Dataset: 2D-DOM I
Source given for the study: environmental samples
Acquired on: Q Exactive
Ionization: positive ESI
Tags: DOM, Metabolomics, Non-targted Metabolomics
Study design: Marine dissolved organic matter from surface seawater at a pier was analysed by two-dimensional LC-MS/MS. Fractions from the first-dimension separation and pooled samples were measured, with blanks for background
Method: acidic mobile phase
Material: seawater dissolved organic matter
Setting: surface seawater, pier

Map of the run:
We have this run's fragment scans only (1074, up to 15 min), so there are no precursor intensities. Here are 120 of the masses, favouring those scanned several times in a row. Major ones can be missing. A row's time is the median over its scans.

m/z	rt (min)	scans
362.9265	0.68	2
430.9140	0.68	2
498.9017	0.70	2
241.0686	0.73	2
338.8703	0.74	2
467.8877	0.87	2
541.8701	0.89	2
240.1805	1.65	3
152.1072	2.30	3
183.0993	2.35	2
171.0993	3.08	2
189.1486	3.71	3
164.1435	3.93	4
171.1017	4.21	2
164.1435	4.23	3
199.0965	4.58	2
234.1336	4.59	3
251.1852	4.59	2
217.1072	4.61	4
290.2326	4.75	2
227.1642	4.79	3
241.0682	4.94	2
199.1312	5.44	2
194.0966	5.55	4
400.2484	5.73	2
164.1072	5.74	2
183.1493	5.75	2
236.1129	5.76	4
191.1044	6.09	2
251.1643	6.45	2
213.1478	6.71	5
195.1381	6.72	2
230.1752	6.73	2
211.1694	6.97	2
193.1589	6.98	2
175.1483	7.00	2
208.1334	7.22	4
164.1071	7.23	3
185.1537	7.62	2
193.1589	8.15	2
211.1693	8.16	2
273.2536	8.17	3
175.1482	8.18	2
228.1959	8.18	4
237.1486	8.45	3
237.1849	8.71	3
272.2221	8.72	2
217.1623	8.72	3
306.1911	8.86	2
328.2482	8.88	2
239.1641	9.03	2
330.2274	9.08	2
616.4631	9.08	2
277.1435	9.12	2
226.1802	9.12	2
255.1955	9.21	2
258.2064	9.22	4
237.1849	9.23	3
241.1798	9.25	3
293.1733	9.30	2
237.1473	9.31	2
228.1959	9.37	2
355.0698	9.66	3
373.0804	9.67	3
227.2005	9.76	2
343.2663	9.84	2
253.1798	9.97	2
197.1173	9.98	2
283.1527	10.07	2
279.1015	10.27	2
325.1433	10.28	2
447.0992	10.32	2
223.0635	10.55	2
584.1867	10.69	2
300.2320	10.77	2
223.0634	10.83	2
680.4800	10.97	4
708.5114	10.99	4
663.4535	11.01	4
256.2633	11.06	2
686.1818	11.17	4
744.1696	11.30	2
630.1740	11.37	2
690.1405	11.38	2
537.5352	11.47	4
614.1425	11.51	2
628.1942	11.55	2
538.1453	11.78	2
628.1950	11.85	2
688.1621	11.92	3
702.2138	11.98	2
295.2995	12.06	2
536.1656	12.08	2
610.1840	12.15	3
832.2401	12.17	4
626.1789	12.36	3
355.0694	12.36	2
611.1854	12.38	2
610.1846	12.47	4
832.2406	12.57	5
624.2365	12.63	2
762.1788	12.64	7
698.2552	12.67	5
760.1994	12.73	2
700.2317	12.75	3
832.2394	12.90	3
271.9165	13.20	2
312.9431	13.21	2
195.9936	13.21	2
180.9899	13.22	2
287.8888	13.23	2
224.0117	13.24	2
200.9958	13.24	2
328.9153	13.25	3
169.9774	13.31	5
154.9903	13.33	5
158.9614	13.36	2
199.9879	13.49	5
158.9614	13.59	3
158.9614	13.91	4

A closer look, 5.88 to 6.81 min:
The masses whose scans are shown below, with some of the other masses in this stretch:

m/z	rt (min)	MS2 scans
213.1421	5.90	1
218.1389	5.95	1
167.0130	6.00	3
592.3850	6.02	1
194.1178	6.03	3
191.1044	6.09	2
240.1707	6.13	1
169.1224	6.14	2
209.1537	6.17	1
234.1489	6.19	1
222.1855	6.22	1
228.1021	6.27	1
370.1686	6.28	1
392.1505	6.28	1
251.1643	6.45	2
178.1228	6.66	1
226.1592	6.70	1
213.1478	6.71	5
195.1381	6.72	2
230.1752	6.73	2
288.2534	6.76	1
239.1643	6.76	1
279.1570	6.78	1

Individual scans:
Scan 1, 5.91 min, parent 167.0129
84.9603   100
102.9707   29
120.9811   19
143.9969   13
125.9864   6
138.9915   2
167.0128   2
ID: Likely inorganic or metal-containing ion.

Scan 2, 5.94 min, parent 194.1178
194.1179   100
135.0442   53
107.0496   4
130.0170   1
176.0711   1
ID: Composition C11H16NO2+; not identified further.
Annotated peaks:
  194.1179: C11H16NO2+ (precursor)
  135.0442: C8H7O2+
  107.0496: C7H7O+

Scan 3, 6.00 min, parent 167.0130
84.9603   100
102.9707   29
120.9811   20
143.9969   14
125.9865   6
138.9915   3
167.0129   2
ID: Likely inorganic or metal-containing ion.

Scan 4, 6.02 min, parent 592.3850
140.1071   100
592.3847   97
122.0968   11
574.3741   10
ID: Composition C33H54NO8+; not identified further.
Annotated peaks:
  592.3847: C33H54NO8+ (precursor)
  574.3741: C33H52NO7+
  140.1071: C8H14NO+
  122.0968: C8H12N+

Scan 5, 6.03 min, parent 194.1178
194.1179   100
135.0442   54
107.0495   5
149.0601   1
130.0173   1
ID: Composition C11H16NO2+; not identified further.
Annotated peaks:
  194.1179: C11H16NO2+ (precursor)
  135.0442: C8H7O2+
  107.0495: C7H7O+

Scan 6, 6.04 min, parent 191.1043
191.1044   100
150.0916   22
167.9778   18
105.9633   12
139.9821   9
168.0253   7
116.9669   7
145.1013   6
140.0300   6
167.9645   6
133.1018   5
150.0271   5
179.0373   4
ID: Tentative composition C10H16NaO2+. A better scan would help confirm this.

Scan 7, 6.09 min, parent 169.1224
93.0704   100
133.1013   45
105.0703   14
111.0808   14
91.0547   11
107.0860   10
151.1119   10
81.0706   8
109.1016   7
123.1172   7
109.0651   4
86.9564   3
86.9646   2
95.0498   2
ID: C10H17O2+; most likely C10H16O2 as [M+H]+. No structure assigned.
Annotated peaks:
  151.1119: C10H15O+
  133.1013: C10H13+
  123.1172: C9H15+
  111.0808: C7H11O+
  109.1016: C8H13+
  107.0860: C8H11+
  105.0703: C8H9+
  93.0704: C7H9+
  91.0547: C7H7+
  81.0706: C6H9+

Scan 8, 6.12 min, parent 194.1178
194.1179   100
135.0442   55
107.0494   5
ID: Composition C11H16NO2+; not identified further.
Annotated peaks:
  194.1179: C11H16NO2+ (precursor)
  135.0442: C8H7O2+
  107.0494: C7H7O+

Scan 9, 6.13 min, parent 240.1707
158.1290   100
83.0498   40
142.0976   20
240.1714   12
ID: C12H22N3O2+; most likely C12H21N3O2 as [M+H]+. No structure assigned.
Annotated peaks:
  240.1714: C12H22N3O2+ (precursor)
  158.1290: C7H16N3O+
  142.0976: C6H12N3O+
  83.0498: C5H7O+

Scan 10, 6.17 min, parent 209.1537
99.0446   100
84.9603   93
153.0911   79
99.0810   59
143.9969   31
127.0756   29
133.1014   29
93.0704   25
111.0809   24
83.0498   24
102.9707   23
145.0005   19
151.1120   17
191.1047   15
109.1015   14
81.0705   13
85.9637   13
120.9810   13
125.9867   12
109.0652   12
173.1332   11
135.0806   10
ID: C13H21O2+; most likely C13H20O2 as [M+H]+. No structure assigned.
Annotated peaks:
  173.1332: C13H17+
  153.0911: C9H13O2+
  151.1120: C10H15O+
  135.0806: C9H11O+
  133.1014: C10H13+
  127.0756: C7H11O2+
  111.0809: C7H11O+
  109.1015: C8H13+
  109.0652: C7H9O+
  99.0810: C6H11O+
  99.0446: C5H7O2+
  93.0704: C7H9+
  83.0498: C5H7O+
  81.0705: C6H9+

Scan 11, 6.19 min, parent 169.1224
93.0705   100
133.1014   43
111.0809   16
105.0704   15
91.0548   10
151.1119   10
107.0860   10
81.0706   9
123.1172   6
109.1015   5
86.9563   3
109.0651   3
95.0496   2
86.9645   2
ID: C10H17O2+; most likely C10H16O2 as [M+H]+. No structure assigned.
Annotated peaks:
  151.1119: C10H15O+
  133.1014: C10H13+
  123.1172: C9H15+
  111.0809: C7H11O+
  109.1015: C8H13+
  107.0860: C8H11+
  105.0704: C8H9+
  93.0705: C7H9+
  91.0548: C7H7+
  81.0706: C6H9+

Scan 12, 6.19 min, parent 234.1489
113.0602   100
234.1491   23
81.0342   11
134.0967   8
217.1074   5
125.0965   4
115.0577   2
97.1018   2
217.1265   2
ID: Composition C14H20NO2+; not identified further.
Annotated peaks:
  234.1491: C14H20NO2+ (precursor)
  134.0967: C9H12N+
  113.0602: C6H9O2+
  81.0342: C5H5O+

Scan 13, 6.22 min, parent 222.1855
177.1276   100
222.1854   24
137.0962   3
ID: Composition C14H24NO+; not identified further.
Annotated peaks:
  222.1854: C14H24NO+ (precursor)
  177.1276: C12H17O+

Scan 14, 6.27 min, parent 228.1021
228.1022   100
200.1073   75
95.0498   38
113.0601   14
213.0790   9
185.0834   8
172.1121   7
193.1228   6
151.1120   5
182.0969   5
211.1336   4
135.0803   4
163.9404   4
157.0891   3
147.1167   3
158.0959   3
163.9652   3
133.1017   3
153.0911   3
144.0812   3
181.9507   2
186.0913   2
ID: Composition C14H14NO2+; not identified further.
Annotated peaks:
  228.1022: C14H14NO2+ (precursor)
  213.0790: C13H11NO2+•
  200.1073: C13H14NO+
  185.0834: C12H11NO+•
  182.0969: C13H12N+
  172.1121: C12H14N+
  158.0959: C11H12N+
  135.0803: C9H11O+
  113.0601: C6H9O2+
  95.0498: C6H7O+

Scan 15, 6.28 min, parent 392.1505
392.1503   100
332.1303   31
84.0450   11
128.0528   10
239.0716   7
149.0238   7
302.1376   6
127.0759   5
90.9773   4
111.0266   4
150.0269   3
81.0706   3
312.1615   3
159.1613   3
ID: C18H27NNaO5S+; most likely C18H27NO5S as [M+Na]+. No structure assigned. Another ion of the same compound would help confirm this.
Annotated peaks:
  392.1503: C18H27NNaO5S+ (precursor)
  332.1303: C16H23NNaO3S+
  302.1376: C15H21NNaO4+
  239.0716: C10H16NaO3S+
  149.0238: C8H5O3+
  128.0528: C6H10NS+
  127.0759: C7H11O2+
  111.0266: C6H7S+
  84.0450: C4H6NO+
  81.0706: C6H9+

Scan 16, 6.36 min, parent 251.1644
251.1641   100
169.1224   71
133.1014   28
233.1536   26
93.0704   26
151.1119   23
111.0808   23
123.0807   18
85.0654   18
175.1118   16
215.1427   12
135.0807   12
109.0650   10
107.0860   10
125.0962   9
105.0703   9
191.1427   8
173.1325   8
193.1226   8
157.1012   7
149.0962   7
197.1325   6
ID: Composition C15H23O3+; not identified further.
Annotated peaks:
  251.1641: C15H23O3+ (precursor)
  233.1536: C15H21O2+
  215.1427: C15H19O+
  197.1325: C15H17+
  193.1226: C12H17O2+
  191.1427: C13H19O+
  175.1118: C12H15O+
  173.1325: C13H17+
  169.1224: C10H17O2+
  157.1012: C12H13+
  151.1119: C10H15O+
  149.0962: C10H13O+
  135.0807: C9H11O+
  133.1014: C10H13+
  125.0962: C8H13O+
  123.0807: C8H11O+
  111.0808: C7H11O+
  109.0650: C7H9O+
  107.0860: C8H11+
  105.0703: C8H9+
  93.0704: C7H9+
  85.0654: C5H9O+

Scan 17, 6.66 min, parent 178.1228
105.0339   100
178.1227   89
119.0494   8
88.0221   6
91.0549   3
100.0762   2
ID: Composition C11H16NO+; not identified further.
Annotated peaks:
  178.1227: C11H16NO+ (precursor)
  119.0494: C8H7O+
  105.0339: C7H5O+

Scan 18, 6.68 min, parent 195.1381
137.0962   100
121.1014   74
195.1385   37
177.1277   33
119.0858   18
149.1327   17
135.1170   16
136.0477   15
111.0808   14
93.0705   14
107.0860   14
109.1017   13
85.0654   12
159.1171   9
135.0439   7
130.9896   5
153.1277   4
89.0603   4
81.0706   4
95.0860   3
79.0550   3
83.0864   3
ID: Composition C12H19O2+; not identified further.
Annotated peaks:
  195.1385: C12H19O2+ (precursor)
  177.1277: C12H17O+
  159.1171: C12H15+
  153.1277: C10H17O+
  149.1327: C11H17+
  137.0962: C9H13O+
  135.1170: C10H15+
  121.1014: C9H13+
  119.0858: C9H11+
  111.0808: C7H11O+
  109.1017: C8H13+
  107.0860: C8H11+
  93.0705: C7H9+
  85.0654: C5H9O+

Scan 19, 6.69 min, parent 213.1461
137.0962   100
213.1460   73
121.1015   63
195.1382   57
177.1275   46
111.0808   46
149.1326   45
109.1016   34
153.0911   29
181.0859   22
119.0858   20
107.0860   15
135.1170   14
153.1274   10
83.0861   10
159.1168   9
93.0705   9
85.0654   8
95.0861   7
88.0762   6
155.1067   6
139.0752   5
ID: Tentative composition C10H22NaO3+. Another ion of the same compound would help confirm this.

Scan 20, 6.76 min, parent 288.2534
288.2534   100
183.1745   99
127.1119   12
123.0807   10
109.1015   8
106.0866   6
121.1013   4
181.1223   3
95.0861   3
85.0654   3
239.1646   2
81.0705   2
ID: Composition C16H34NO3+; not identified further.
Annotated peaks:
  288.2534: C16H34NO3+ (precursor)
  183.1745: C12H23O+
  127.1119: C8H15O+
  123.0807: C8H11O+
  109.1015: C8H13+
  106.0866: C4H12NO2+

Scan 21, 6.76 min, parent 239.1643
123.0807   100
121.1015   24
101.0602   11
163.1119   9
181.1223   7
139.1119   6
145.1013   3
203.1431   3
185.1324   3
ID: Composition C14H23O3+; not identified further.
Annotated peaks:
  181.1223: C11H17O2+
  163.1119: C11H15O+
  139.1119: C9H15O+
  123.0807: C8H11O+
  121.1015: C9H13+
  101.0602: C5H9O2+

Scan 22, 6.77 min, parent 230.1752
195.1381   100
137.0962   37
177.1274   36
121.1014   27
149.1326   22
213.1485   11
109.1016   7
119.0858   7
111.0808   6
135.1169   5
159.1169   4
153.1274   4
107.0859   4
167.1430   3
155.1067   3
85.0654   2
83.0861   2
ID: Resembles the [M+NH4]+ spectrum of 2-((1S)-1-Hydroxypentyl)-4-methoxy-2,3-dihydropyran-6-one (CCCCC(O)C1CC(OC)=CC(=O)O1, m/z 232.1543); the precursor differs by +CH2 -O. So [M+NH4]+ of C12H20O3. The formula is firmer than the structure.
Annotated peaks:
  213.1485: C12H21O3+
  195.1381: C12H19O2+
  177.1274: C12H17O+
  167.1430: C11H19O+
  155.1067: C9H15O2+
  153.1274: C10H17O+
  149.1326: C11H17+
  137.0962: C9H13O+
  135.1169: C10H15+
  121.1014: C9H13+
  119.0858: C9H11+
  111.0808: C7H11O+
  109.1016: C8H13+
  107.0859: C8H11+
  85.0654: C5H9O+
  83.0861: C6H11+

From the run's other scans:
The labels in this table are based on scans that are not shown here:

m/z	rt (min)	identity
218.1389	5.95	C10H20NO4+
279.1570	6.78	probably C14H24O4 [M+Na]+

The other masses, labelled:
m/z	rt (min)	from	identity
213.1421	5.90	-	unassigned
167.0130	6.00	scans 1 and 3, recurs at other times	probably an inorganic or metal-containing ion (perhaps background, or a peak's tail)
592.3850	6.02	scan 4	C33H54NO8+
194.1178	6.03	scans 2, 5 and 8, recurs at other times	C11H16NO2+ (perhaps background, or a peak's tail)
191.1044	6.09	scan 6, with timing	probably [M+Na]+ of the molecule that gives 169.1224 (C10H16O2)
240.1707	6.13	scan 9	probably C12H21N3O2 [M+H]+
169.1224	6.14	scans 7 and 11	probably C10H16O2 [M+H]+
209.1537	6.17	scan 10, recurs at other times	probably C13H20O2 [M+H]+ (perhaps background, or a peak's tail)
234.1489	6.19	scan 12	C14H20NO2+
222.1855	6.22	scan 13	C14H24NO+
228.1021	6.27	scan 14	C14H14NO2+
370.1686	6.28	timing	probably [M+H]+ of the molecule that gives 392.1505 (C18H27NO5S)
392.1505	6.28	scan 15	probably C18H27NO5S [M+Na]+
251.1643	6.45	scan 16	C15H23O3+
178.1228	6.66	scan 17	C11H16NO+
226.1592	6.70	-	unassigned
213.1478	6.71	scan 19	tentatively C10H22NaO3+
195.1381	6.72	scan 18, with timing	probably [M+H-H2O]+ of the molecule that gives 230.1752 (C12H20O3)
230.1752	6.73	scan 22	probably C12H20O3 [M+NH4]+
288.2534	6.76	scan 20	C16H34NO3+
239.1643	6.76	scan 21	C14H23O3+

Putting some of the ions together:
- At 6.14 min, 2 masses probably come from one molecule, C10H16O2: 169.1224 [M+H]+ and 191.1044 [M+Na]+.
- At 6.28 min, 2 masses probably come from one molecule, C18H27NO5S: 392.1505 [M+Na]+ and 370.1686 [M+H]+.
- At 6.73 min, 2 masses probably come from one molecule, C12H20O3: 230.1752 [M+NH4]+ and 195.1381 [M+H-H2O]+.